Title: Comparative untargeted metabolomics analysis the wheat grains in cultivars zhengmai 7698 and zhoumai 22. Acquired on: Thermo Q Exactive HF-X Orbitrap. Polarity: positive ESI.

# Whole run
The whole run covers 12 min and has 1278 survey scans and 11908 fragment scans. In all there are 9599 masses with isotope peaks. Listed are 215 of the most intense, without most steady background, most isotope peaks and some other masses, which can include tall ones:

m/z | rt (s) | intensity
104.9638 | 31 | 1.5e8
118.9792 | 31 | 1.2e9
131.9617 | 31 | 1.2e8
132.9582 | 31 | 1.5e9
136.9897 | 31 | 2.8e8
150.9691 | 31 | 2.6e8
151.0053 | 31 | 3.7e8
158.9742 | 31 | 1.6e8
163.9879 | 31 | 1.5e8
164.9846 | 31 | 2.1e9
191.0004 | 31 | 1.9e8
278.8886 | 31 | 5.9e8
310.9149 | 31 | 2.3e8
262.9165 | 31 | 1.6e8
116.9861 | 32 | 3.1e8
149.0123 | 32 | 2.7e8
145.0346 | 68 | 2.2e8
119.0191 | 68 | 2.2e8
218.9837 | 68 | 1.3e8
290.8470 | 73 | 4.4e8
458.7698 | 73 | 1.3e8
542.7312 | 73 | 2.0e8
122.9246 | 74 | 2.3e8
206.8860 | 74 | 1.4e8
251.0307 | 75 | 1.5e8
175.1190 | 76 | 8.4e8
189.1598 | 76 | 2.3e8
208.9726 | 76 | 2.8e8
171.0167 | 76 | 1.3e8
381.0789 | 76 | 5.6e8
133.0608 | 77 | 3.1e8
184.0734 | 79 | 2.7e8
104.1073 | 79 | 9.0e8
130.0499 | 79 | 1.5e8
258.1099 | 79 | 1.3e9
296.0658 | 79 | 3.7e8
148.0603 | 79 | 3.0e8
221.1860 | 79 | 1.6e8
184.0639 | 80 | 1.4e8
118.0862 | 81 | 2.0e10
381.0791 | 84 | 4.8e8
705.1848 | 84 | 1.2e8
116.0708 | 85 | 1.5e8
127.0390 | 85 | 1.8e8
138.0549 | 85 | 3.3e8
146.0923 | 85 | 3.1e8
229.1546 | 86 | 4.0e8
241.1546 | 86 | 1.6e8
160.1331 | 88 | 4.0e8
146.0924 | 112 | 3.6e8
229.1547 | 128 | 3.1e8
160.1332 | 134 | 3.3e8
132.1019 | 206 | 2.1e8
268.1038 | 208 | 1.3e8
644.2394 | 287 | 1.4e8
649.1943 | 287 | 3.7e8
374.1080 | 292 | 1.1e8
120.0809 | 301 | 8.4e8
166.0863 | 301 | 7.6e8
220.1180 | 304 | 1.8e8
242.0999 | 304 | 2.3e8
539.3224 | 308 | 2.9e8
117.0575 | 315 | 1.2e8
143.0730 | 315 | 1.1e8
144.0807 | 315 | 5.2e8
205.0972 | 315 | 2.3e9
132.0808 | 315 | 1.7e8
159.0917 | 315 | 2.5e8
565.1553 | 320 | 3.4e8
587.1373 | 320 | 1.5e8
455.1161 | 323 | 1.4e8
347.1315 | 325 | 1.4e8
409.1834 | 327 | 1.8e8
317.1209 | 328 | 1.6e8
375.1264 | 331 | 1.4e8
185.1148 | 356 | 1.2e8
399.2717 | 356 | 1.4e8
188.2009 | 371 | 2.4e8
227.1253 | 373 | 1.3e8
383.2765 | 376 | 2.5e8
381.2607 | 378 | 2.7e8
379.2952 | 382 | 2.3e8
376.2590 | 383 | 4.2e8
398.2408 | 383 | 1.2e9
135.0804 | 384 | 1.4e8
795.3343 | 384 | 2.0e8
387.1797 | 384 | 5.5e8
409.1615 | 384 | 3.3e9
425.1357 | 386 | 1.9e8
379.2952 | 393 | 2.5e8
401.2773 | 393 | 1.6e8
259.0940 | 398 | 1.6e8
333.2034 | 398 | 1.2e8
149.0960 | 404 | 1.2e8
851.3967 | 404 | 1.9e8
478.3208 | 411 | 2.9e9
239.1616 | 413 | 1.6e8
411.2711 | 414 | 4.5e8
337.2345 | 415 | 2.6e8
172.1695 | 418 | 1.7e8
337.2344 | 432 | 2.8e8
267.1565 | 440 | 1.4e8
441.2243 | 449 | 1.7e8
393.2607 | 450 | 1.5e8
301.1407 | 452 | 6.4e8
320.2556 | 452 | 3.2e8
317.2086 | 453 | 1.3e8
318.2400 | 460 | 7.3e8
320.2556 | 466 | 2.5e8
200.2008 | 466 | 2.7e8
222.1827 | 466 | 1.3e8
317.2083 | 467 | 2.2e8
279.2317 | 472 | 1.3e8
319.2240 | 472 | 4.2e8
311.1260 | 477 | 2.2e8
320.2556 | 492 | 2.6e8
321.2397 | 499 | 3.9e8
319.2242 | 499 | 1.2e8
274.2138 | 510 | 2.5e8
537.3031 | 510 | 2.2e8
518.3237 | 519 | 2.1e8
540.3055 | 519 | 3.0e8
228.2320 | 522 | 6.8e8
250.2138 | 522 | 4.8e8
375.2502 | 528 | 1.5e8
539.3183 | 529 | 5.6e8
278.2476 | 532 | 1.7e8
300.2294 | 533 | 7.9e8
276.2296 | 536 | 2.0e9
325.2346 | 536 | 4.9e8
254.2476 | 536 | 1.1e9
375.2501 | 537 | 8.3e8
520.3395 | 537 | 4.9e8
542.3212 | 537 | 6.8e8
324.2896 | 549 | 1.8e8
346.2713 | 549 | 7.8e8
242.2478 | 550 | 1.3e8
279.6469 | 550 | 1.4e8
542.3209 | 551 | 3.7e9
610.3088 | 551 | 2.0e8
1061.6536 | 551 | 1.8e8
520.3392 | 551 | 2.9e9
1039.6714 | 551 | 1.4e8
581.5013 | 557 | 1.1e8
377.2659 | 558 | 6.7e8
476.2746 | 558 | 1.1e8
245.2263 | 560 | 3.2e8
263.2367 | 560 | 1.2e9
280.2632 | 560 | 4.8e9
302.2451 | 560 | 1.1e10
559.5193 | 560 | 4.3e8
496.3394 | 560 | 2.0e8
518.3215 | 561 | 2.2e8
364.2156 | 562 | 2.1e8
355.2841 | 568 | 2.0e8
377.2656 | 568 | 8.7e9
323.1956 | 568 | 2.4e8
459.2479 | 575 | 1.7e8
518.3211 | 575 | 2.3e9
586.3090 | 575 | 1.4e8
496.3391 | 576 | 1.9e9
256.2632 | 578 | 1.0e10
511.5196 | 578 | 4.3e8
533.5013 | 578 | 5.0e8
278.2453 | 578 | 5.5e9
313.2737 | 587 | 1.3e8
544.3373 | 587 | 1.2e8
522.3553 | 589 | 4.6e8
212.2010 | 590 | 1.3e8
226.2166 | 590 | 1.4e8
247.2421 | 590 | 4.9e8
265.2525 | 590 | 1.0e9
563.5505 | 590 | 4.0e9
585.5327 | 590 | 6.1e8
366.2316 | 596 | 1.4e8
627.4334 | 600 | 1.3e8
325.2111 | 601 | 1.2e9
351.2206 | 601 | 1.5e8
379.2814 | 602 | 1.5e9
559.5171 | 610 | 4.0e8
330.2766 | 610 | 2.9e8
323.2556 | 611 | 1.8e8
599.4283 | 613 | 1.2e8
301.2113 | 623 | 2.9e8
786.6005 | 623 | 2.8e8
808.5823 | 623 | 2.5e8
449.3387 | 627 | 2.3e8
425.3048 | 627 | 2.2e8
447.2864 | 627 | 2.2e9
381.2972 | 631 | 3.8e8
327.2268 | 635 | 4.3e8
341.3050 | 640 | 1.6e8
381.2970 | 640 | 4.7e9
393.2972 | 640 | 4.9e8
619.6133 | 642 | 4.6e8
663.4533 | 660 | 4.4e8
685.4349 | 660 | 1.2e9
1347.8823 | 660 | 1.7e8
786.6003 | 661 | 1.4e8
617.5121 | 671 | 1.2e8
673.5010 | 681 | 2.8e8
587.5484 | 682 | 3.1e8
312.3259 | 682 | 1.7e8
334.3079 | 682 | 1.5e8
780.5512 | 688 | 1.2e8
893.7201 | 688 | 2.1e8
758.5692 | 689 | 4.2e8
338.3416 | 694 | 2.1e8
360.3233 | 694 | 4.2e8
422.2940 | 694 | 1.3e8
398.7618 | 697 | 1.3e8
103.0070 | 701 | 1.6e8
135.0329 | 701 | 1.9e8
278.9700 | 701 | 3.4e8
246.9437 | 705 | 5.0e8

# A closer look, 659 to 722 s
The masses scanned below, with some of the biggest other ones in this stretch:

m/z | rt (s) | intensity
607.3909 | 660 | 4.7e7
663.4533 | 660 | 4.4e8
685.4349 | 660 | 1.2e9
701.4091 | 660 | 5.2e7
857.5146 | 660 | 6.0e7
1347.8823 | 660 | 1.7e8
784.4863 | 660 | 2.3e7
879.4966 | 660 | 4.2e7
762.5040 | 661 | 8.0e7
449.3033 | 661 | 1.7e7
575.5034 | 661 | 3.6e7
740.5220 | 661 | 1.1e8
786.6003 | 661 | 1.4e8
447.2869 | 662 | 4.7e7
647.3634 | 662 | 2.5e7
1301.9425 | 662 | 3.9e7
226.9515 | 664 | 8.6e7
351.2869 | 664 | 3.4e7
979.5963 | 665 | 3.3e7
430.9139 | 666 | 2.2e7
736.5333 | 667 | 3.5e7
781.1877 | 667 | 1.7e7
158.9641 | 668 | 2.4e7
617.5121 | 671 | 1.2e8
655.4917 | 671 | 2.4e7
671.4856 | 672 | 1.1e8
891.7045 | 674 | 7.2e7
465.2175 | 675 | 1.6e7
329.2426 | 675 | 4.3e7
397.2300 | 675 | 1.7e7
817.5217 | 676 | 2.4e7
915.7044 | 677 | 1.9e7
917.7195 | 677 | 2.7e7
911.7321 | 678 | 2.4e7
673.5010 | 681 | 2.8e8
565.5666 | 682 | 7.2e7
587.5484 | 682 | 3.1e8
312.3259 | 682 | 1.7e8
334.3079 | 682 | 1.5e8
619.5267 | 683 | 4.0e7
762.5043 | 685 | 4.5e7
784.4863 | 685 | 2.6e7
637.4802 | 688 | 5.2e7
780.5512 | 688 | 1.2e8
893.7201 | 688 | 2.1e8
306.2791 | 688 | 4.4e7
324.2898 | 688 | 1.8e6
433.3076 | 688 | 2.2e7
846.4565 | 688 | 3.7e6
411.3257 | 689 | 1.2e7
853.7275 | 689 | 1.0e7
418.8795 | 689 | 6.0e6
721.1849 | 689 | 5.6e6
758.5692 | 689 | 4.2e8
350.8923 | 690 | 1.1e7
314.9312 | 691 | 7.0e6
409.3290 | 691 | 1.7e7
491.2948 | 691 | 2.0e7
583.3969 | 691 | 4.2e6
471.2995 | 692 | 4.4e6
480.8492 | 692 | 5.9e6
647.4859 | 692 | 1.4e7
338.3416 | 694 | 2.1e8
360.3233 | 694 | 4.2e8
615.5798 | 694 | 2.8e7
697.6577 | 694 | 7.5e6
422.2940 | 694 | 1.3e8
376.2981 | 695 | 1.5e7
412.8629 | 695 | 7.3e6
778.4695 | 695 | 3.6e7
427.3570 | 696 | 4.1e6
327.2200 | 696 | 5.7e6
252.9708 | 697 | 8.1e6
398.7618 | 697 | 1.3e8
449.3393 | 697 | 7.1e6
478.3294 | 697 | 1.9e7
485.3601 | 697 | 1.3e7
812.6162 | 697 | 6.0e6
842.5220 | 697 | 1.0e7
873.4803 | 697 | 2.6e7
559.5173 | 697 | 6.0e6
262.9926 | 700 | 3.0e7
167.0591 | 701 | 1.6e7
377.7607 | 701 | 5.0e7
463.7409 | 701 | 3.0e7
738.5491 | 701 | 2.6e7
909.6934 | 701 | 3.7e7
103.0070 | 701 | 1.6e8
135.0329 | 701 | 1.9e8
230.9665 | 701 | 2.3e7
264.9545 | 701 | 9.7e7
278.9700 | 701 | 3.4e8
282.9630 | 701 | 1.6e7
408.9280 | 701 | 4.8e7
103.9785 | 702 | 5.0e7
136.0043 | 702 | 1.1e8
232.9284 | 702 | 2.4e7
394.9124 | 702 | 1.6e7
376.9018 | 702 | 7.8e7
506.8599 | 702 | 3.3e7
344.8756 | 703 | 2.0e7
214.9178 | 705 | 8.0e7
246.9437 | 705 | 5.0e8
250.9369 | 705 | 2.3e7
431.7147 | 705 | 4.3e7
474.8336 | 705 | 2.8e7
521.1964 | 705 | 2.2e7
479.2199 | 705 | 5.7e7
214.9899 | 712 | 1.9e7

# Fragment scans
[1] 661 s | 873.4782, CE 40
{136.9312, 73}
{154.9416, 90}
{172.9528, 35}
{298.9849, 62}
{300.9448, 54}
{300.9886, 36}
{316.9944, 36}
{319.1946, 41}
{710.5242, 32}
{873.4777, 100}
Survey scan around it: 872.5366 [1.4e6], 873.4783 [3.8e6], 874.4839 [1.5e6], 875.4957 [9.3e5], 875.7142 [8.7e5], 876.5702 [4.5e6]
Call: No annotation.

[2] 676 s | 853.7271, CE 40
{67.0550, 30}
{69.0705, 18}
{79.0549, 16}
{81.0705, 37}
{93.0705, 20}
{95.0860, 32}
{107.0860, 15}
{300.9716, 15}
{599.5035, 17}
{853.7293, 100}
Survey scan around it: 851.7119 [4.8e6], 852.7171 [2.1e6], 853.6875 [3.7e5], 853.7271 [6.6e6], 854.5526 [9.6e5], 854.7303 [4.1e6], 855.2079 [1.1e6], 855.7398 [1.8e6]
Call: Likely formula C53H98O6 ([M+Na]+, ion C53H98NaO6+). (p = 0.72) Class: Glycerolipids.

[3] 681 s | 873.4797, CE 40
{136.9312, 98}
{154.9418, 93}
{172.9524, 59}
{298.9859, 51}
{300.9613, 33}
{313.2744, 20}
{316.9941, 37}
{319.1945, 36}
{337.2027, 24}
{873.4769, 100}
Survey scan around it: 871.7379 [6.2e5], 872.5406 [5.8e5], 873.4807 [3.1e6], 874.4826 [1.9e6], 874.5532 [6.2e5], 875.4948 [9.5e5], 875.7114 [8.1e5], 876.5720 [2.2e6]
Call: Not annotated.

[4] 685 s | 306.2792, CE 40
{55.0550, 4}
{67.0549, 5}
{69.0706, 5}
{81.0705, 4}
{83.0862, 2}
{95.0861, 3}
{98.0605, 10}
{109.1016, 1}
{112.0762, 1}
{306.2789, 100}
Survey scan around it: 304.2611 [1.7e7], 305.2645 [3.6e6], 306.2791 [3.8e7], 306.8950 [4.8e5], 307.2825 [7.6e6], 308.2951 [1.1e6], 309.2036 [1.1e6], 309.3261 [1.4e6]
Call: The ion is C20H36NO+. Possibly formed in the source. (p = 0.99)

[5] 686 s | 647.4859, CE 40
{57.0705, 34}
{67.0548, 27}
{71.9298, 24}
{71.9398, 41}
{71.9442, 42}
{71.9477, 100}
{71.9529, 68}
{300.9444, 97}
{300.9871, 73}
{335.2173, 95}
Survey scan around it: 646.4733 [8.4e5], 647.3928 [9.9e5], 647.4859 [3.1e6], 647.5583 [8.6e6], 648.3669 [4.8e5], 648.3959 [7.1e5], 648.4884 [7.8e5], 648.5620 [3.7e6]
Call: Low-mass fragments fit 67.0548 C5H7+, 57.0705 C4H9+. The spectrum may be mixed.

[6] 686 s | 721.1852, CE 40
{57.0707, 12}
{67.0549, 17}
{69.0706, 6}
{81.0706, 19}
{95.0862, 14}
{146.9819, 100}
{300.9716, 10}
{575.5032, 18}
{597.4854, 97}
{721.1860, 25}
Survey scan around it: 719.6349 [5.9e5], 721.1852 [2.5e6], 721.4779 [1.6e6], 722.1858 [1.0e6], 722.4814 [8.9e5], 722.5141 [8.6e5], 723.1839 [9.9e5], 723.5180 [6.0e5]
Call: Low-mass fragments fit 95.0862 C7H11+, 81.0706 C6H9+, 69.0706 C5H9+, 67.0549 C5H7+.

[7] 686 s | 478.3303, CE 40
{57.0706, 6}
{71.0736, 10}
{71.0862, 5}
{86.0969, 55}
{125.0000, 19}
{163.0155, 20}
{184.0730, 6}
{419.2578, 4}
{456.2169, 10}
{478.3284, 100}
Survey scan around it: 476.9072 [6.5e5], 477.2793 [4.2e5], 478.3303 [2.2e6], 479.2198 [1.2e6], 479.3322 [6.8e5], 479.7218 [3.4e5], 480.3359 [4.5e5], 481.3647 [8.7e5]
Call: [M+H-H2O]+ of LPC 16:0, C24H50NO7P. (p = 0.91)

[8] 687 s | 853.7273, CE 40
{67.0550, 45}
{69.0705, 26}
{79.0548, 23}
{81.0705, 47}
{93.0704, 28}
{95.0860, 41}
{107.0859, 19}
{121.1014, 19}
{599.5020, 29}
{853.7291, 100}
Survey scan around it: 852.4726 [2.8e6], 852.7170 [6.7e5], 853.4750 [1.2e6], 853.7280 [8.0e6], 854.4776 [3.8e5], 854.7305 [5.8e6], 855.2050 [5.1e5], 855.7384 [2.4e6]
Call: Likely formula C53H98O6 ([M+Na]+, ion C53H98NaO6+). (p = 0.72) Class: Glycerolipids.

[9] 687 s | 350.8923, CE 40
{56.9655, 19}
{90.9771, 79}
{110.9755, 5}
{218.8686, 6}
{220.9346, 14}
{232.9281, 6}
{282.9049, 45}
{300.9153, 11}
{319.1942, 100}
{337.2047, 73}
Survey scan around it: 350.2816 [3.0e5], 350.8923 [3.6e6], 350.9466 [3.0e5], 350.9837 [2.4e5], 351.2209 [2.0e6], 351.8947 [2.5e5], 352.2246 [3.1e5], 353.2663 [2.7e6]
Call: Reads as inorganic or metal-containing ion. (p = 0.80)

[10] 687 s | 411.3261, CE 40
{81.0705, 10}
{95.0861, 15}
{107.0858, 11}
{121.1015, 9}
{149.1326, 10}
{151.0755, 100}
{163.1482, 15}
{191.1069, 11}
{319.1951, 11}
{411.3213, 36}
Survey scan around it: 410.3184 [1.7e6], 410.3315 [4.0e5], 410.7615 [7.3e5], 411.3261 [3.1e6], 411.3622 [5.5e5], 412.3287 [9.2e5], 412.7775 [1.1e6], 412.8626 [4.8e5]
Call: [M+H]+ of C28H42O2; a weak lead is beta-Tocotrienol, CC(C)=CCCC(C)=CCCC(C)=CCCC1(C)CCc2c(C)c(O)cc(C)c2O1 or something close to it. (p = 0.51). Class: Prenol lipids.
Ranked candidates for C28H42O2 [M+H]+:
beta-Tocotrienol, CC(C)=CCCC(C)=CCCC(C)=CCCC1(C)CCc2c(C)c(O)cc(C)c2O1, p=28%
gamma-Tocotrienol, CC(C)=CCCC(C)=CCCC(C)=CCCC1(C)CCc2cc(O)c(C)c(C)c2O1, p=11%
CC(C)=CCCC(C)=CCCC(C)=CCCC1(C)CCc2c(cc(C)c(O)c2C)O1, p=6%
CC(C)=CCCC(C)=CCCC(C)=CCCC1(C)CCc2cc(C)c(C)c(O)c2O1, p=5%
2,3-dimethyl-6-geranylgeranyl-1,4-benzoquinol, CC(C)=CCCC(C)=CCCC(C)=CCCC(C)=CCc1cc(O)c(C)c(C)c1O, p=3%
something else, p=47%

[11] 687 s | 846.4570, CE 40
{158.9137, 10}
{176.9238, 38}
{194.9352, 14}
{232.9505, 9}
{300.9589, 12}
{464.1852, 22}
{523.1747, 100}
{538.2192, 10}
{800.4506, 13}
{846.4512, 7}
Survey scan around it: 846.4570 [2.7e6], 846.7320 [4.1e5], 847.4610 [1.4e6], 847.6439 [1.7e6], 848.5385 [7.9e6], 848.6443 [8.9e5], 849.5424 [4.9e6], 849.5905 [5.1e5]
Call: No confident match or formula.

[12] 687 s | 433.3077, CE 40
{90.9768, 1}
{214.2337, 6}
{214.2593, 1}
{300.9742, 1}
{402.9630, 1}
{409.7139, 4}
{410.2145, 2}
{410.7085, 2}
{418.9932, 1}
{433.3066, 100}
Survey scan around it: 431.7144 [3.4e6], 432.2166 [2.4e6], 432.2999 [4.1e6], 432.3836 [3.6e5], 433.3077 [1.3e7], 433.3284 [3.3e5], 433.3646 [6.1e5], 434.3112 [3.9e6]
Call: The ion is C28H42NaO2+. Another ion of the same compound would help confirm this.

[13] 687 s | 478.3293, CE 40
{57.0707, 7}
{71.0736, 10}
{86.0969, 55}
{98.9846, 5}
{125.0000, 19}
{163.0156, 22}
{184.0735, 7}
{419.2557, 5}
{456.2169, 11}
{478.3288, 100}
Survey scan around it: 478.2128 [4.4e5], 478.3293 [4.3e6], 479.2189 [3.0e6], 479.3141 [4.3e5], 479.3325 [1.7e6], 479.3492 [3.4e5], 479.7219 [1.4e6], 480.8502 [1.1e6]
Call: The ion is C24H49NO6P+. (p = 0.98) Class: Glycerophospholipids.

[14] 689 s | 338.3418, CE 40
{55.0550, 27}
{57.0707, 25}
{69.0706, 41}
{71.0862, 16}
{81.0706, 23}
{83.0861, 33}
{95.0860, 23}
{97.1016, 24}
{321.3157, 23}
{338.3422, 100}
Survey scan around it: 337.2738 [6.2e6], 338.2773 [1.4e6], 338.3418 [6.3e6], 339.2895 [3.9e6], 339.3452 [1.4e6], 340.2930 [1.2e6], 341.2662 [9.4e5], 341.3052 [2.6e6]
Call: FA 22:1 amide, C22H43NO, [M+H]+ (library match). (fatty acid amide)

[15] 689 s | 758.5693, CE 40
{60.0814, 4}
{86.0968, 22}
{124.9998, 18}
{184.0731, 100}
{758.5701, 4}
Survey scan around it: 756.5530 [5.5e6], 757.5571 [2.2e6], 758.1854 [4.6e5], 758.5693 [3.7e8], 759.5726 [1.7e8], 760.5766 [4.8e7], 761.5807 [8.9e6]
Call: Level 3: PC 34:2 | C42H80NO8P | [M+H]+.

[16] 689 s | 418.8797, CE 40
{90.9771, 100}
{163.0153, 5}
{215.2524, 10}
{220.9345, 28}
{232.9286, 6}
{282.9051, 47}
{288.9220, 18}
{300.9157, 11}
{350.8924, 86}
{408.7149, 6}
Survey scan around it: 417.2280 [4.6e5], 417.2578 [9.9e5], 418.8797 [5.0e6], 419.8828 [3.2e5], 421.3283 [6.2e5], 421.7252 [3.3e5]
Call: Reads as inorganic or metal-containing ion. (p = 0.80)

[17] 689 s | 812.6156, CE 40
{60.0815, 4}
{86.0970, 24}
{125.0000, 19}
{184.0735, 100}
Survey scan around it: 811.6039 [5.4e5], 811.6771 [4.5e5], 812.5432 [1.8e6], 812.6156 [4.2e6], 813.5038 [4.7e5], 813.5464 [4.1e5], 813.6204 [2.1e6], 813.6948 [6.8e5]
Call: phosphatidylcholine; PC 38:3; C46H86NO8P; [M+H]+.

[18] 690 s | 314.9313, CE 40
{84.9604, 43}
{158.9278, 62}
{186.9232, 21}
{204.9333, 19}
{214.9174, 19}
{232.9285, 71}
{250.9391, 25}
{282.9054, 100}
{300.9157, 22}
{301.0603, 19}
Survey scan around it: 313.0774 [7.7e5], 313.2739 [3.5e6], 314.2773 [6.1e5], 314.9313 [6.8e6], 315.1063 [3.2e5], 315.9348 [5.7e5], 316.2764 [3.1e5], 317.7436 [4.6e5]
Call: Reads as inorganic or metal-containing ion. (p = 0.80)

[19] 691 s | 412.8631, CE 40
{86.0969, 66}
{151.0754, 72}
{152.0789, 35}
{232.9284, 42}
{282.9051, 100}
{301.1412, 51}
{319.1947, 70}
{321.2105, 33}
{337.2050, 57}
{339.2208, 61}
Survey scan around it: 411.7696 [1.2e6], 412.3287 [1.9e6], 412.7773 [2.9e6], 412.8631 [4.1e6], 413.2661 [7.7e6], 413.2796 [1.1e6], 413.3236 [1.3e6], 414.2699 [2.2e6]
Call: Low-mass fragments fit 86.0969 C5H12N+. The spectrum may be mixed.

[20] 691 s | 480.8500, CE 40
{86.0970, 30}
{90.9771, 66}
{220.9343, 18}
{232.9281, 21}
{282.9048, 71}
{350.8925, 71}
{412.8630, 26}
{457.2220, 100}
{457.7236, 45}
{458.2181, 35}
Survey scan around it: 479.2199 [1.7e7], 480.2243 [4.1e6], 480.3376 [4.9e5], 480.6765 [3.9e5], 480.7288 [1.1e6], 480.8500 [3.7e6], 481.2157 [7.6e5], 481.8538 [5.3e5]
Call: Reads as inorganic or metal-containing ion. (p = 0.65) The spectrum may be mixed.

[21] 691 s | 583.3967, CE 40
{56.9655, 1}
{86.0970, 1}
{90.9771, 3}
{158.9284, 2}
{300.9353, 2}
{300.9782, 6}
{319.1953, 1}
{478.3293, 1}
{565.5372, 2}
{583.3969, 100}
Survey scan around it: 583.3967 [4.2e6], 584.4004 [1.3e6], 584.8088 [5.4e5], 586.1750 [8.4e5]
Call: Low-mass fragments fit 86.0970 C5H12N+. Commonly read as 86.0970 (leucine or isoleucine immonium), though other structures fit.

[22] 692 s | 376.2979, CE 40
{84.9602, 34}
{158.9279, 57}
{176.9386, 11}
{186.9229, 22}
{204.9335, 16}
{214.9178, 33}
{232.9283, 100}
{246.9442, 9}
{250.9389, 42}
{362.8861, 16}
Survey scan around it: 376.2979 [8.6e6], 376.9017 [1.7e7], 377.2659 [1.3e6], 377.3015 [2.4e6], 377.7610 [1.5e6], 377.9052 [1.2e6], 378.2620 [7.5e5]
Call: Appears at about the same time as scan 14, and together they fit one molecule, C22H43NO, as [M+H]+ there and [M+K]+ here. The ion is then C22H43KNO+.

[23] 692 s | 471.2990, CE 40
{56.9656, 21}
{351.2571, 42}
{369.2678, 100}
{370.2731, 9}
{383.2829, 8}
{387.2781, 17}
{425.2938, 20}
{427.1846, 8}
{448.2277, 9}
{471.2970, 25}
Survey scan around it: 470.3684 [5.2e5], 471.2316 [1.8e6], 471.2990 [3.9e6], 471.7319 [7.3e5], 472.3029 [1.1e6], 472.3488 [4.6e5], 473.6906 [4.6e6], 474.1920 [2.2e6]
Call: Precursor loses CH2O2 to 425.2938.

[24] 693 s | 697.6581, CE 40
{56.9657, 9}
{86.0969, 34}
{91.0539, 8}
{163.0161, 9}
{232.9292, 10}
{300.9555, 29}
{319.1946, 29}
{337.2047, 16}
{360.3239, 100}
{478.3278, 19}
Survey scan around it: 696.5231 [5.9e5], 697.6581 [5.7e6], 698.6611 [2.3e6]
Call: Elutes with scan 14, and together they fit one molecule, C22H43NO, as [M+H]+ there and [2M+Na]+ here. So this ion is probably C44H86N2NaO2+.

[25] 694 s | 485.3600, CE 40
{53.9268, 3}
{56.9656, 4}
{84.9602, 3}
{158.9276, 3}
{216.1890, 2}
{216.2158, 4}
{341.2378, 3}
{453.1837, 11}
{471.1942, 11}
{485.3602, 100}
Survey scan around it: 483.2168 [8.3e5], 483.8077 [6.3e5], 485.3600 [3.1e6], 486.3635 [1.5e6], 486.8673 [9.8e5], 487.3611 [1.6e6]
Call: Unknown.

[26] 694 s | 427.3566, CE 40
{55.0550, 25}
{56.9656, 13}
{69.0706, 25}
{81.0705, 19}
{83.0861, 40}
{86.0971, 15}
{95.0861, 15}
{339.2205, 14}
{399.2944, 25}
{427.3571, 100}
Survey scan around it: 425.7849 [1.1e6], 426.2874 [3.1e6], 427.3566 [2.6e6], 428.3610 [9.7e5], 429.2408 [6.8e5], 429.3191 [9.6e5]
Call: Low-mass fragments fit 95.0861 C7H11+, 86.0971 C5H12N+, 83.0861 C6H11+, 81.0705 C6H9+, 69.0706 C5H9+. Commonly read as 86.0971 (leucine or isoleucine immonium), though other structures fit.

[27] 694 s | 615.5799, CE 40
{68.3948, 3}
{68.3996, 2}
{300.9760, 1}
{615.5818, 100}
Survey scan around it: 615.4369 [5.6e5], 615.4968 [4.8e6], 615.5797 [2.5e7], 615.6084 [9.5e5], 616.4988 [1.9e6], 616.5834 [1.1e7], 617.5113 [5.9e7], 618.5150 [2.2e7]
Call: Tentative composition C38H76N2NaO2+. Another ion of the same compound would help confirm this.

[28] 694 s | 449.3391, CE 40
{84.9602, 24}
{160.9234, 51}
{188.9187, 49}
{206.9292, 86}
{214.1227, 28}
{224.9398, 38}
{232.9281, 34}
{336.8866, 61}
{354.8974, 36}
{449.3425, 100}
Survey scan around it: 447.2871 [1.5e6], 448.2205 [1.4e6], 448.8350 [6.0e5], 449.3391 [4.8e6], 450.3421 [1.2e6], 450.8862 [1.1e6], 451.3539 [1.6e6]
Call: Tentative composition C29H46NaO2+. Another ion of the same compound would help confirm this. Some main peaks are unassigned, so the spectrum may be mixed.

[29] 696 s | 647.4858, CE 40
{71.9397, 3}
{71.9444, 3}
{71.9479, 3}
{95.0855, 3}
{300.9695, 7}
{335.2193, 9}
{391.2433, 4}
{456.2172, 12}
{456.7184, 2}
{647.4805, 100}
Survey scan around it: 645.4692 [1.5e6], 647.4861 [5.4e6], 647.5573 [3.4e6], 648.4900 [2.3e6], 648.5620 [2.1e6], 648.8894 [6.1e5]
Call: Low-mass fragments fit 95.0855 C7H11+.

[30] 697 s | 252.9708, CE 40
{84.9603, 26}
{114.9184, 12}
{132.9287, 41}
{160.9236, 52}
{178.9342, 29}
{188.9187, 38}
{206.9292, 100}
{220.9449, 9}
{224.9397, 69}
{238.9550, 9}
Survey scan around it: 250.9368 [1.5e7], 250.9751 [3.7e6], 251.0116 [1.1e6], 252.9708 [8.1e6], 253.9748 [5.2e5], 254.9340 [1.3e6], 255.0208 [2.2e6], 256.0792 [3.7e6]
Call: Reads as inorganic or metal-containing ion. (p = 0.80)

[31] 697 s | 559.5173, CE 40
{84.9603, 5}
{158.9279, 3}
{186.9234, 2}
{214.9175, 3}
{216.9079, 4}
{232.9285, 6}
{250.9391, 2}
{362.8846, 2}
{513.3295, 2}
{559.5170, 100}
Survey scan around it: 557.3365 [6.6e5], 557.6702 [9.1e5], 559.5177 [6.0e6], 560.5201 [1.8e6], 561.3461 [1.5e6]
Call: Reads as inorganic or metal-containing ion. (p = 0.80)

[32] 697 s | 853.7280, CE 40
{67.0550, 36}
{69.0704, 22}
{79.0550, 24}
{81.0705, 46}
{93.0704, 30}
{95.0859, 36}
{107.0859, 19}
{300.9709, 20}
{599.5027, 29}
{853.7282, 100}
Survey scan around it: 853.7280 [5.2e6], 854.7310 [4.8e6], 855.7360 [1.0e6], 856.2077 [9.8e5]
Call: Likely formula C53H98O6 ([M+Na]+, ion C53H98NaO6+). (p = 0.71)

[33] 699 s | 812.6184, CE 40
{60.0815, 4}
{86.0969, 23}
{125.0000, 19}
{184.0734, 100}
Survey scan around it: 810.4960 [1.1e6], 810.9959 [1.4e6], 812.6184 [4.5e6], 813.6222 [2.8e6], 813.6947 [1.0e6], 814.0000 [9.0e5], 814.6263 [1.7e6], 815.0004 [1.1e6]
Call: Level 3: PC 38:3 | C46H86NO8P | [M+H]+.

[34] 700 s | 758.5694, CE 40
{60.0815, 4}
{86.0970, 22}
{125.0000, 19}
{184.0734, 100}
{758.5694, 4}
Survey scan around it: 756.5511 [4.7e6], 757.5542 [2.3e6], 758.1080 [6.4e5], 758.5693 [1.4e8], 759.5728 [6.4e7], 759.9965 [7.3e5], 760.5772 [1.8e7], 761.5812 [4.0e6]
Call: Lipid: PC 34:2 (C42H80NO8P, [M+H]+).

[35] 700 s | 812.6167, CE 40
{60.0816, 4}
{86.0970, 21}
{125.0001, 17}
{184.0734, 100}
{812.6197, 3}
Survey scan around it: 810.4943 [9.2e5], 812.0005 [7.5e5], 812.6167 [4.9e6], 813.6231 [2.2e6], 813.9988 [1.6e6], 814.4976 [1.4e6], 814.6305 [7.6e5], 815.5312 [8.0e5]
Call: Level 3: PC 38:3 | C46H86NO8P | [M+H]+. Only the total of carbons and double bonds is known.

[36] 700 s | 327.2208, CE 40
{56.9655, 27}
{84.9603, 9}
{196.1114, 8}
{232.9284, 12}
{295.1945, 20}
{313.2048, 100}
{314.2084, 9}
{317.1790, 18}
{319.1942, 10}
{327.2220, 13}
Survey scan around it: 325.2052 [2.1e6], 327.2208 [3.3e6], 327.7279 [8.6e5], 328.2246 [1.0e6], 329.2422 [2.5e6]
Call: Precursor loses CH4O to 295.1945.

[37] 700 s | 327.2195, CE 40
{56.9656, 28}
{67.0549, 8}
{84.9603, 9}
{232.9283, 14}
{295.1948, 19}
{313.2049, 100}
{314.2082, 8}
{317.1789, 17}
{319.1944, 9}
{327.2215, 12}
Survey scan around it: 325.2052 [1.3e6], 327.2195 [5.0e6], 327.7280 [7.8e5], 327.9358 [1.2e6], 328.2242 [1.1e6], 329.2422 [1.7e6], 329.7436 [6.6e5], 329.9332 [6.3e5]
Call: Precursor loses CH4O to 295.1948. Low-mass fragments fit 67.0549 C5H7+.

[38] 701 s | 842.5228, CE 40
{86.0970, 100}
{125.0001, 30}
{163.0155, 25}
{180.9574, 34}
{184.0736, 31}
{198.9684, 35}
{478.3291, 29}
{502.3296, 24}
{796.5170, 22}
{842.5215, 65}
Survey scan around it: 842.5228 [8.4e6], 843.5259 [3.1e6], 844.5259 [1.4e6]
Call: Low-mass fragments fit 86.0970 C5H12N+.

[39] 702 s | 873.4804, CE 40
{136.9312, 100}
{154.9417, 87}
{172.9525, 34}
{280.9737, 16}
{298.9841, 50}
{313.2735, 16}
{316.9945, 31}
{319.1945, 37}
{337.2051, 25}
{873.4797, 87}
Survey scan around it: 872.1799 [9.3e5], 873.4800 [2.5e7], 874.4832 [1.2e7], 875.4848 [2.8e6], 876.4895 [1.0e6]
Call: No annotation.

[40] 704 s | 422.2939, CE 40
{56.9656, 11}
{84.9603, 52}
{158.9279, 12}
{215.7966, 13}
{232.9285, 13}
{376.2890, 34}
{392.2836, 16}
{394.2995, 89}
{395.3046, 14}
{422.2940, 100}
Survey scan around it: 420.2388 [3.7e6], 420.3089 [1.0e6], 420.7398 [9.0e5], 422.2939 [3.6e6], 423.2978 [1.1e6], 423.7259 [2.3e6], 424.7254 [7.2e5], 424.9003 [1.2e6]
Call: Precursor loses CO to 394.2995, CH2O to 392.2836, CH2O2 to 376.2890.

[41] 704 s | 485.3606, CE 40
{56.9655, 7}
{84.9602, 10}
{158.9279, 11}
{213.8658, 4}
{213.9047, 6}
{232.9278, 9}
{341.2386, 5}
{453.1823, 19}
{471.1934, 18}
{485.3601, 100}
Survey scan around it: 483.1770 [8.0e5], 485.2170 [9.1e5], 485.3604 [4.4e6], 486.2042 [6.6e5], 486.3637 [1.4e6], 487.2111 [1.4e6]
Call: Unknown.

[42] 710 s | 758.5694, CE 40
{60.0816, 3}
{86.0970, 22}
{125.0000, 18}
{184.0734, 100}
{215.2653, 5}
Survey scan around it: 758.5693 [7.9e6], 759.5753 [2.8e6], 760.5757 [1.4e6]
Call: Fragments are those of a phosphatidylcholine. Mass fits PC 34:2, C42H80NO8P, as [M+H]+. Sum composition; the individual chains are not resolved.

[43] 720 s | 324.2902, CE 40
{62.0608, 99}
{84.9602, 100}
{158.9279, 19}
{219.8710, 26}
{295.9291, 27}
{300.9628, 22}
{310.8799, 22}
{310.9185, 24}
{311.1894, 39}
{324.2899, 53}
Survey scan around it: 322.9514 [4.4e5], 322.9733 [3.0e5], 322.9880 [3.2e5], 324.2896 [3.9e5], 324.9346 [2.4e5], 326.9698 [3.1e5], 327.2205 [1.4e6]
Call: Fragments are those of a N-acylethanolamine. Mass fits NAE 18:2, C20H37NO2, as [M+H]+.

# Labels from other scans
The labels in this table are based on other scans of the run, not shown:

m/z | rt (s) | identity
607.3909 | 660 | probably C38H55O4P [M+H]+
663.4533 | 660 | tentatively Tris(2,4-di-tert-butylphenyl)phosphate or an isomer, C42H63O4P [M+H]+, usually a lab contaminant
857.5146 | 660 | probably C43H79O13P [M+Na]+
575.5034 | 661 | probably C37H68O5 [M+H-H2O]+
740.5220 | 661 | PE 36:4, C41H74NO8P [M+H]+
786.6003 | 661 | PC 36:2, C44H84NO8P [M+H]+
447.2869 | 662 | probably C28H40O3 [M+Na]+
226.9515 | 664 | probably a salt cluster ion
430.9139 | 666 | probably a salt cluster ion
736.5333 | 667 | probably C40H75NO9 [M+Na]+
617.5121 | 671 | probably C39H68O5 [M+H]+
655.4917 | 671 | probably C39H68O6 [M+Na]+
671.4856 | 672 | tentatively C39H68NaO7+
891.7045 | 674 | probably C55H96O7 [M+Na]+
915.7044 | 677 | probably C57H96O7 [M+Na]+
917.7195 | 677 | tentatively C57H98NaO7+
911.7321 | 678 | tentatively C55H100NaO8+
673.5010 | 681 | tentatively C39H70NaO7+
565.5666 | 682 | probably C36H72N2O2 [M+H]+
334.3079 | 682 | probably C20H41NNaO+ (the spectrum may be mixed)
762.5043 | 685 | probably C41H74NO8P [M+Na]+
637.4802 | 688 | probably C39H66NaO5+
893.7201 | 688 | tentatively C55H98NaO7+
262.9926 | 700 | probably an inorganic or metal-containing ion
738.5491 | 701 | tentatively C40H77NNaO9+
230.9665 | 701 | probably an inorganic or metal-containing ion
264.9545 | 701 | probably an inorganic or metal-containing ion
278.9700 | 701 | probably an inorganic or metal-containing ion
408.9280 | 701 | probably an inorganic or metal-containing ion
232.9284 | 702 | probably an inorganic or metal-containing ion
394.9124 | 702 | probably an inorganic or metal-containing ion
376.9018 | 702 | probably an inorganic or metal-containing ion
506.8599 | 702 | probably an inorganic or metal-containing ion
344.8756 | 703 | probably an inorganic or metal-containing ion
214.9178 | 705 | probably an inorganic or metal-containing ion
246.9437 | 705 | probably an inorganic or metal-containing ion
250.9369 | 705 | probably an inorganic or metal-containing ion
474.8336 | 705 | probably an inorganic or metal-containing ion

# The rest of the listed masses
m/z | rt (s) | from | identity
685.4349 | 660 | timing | probably [M+Na]+ of the molecule that gives 663.4533 (tentatively Tris(2,4-di-tert-butylphenyl)phosphate or an isomer), usually a lab contaminant
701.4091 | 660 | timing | probably [M+K]+ of the molecule that gives 663.4533 (tentatively Tris(2,4-di-tert-butylphenyl)phosphate or an isomer), usually a lab contaminant
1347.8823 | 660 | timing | probably [2M+Na]+ of the molecule that gives 663.4533 (tentatively Tris(2,4-di-tert-butylphenyl)phosphate or an isomer), usually a lab contaminant
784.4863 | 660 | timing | probably [M+2Na-H]+ of the molecule that gives 740.5220 (PE 36:4)
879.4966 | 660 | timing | probably [M+2Na-H]+ of the molecule that gives 857.5146 (C43H79O13P)
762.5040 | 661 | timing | probably [M+Na]+ of the molecule that gives 740.5220 (PE 36:4)
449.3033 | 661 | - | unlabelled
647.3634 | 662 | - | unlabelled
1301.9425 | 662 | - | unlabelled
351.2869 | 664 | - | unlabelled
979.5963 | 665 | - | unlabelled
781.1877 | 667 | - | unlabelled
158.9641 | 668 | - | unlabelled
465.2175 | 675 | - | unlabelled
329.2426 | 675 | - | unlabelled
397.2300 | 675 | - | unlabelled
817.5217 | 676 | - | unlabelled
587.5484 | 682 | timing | probably [M+Na]+ of the molecule that gives 565.5666 (C36H72N2O2)
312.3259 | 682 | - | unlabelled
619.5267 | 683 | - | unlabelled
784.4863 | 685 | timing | probably [M+2Na-H]+ of the molecule that gives 762.5043 (C41H74NO8P)
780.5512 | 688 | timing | probably [M+Na]+ of the molecule that gives 758.5692 (PC 34:2)
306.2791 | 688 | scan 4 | C20H36NO+
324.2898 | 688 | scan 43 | NAE 18:2, C20H37NO2 [M+H]+
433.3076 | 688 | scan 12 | probably C28H42NaO2+
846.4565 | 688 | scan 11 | unlabelled
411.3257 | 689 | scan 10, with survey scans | probably an isotope peak of 409.3290, and not the ion that its scan alone suggests
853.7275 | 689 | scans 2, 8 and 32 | probably C53H98O6 [M+Na]+
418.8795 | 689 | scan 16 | probably an inorganic or metal-containing ion
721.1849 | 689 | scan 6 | unlabelled
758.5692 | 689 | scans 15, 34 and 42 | PC 34:2, C42H80NO8P [M+H]+
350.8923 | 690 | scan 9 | probably an inorganic or metal-containing ion
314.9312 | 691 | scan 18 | probably an inorganic or metal-containing ion
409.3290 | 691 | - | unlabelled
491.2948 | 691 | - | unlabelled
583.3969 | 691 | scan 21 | unlabelled
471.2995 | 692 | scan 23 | unlabelled
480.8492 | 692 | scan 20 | probably an inorganic or metal-containing ion
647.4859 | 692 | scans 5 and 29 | unlabelled
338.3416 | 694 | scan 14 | putatively FA 22:1 amide, C22H43NO [M+H]+, usually a lab contaminant
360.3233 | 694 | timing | probably [M+Na]+ of the molecule that gives 338.3416 (putatively FA 22:1 amide), usually a lab contaminant
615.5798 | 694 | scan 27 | tentatively C38H76N2NaO2+
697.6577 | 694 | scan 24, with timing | probably [2M+Na]+ of the molecule that gives 338.3416 (putatively FA 22:1 amide), usually a lab contaminant
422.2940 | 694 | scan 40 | unlabelled
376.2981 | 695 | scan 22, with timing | probably [M+K]+ of the molecule that gives 338.3416 (putatively FA 22:1 amide), usually a lab contaminant
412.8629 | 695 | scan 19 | unlabelled
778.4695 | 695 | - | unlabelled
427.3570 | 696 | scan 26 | unlabelled
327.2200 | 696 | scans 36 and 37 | unlabelled
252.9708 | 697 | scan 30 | probably an inorganic or metal-containing ion
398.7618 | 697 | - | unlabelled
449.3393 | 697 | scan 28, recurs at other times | tentatively C29H46NaO2+ (the spectrum may be mixed) (perhaps background, or a peak's tail)
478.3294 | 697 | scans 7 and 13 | LPC 16:0, C24H50NO7P [M+H-H2O]+
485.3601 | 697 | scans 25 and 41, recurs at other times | unlabelled (perhaps background, or a peak's tail)
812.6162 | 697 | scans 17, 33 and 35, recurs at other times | PC 38:3, C46H86NO8P [M+H]+ (perhaps background, or a peak's tail)
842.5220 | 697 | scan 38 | unlabelled
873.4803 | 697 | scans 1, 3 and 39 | unlabelled
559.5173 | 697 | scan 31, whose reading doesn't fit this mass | unlabelled
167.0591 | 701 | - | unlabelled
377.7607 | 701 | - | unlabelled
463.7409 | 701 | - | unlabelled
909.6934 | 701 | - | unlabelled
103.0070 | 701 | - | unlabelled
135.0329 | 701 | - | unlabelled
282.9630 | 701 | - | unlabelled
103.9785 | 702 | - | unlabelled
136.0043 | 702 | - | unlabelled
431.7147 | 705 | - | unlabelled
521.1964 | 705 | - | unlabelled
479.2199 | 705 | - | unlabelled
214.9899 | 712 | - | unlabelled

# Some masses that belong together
- At 660 s, 4 masses probably come from one molecule, tentatively Tris(2,4-di-tert-butylphenyl)phosphate or an isomer (C42H63O4P), usually a lab contaminant: 663.4533 [M+H]+, 685.4349 [M+Na]+, 701.4091 [M+K]+ and 1347.8823 [2M+Na]+.
- At 660 s, 2 masses probably come from one molecule, C43H79O13P: 857.5146 [M+Na]+ and 879.4966 [M+2Na-H]+.
- At 661 s, 3 masses probably come from one molecule, PE 36:4 (C41H74NO8P): 740.5220 [M+H]+, 762.5040 [M+Na]+ and 784.4863 [M+2Na-H]+.
- At 682 s, 2 masses probably come from one molecule, C36H72N2O2: 565.5666 [M+H]+ and 587.5484 [M+Na]+.
- At 685 s, 2 masses probably come from one molecule, C41H74NO8P: 762.5043 [M+Na]+ and 784.4863 [M+2Na-H]+.
- At 689 s, 2 masses probably come from one molecule, PC 34:2 (C42H80NO8P): 758.5692 [M+H]+ and 780.5512 [M+Na]+.
- At 694 s, 4 masses probably come from one molecule, putatively FA 22:1 amide (C22H43NO), usually a lab contaminant: 338.3416 [M+H]+, 360.3233 [M+Na]+, 376.2981 [M+K]+ and 697.6577 [2M+Na]+.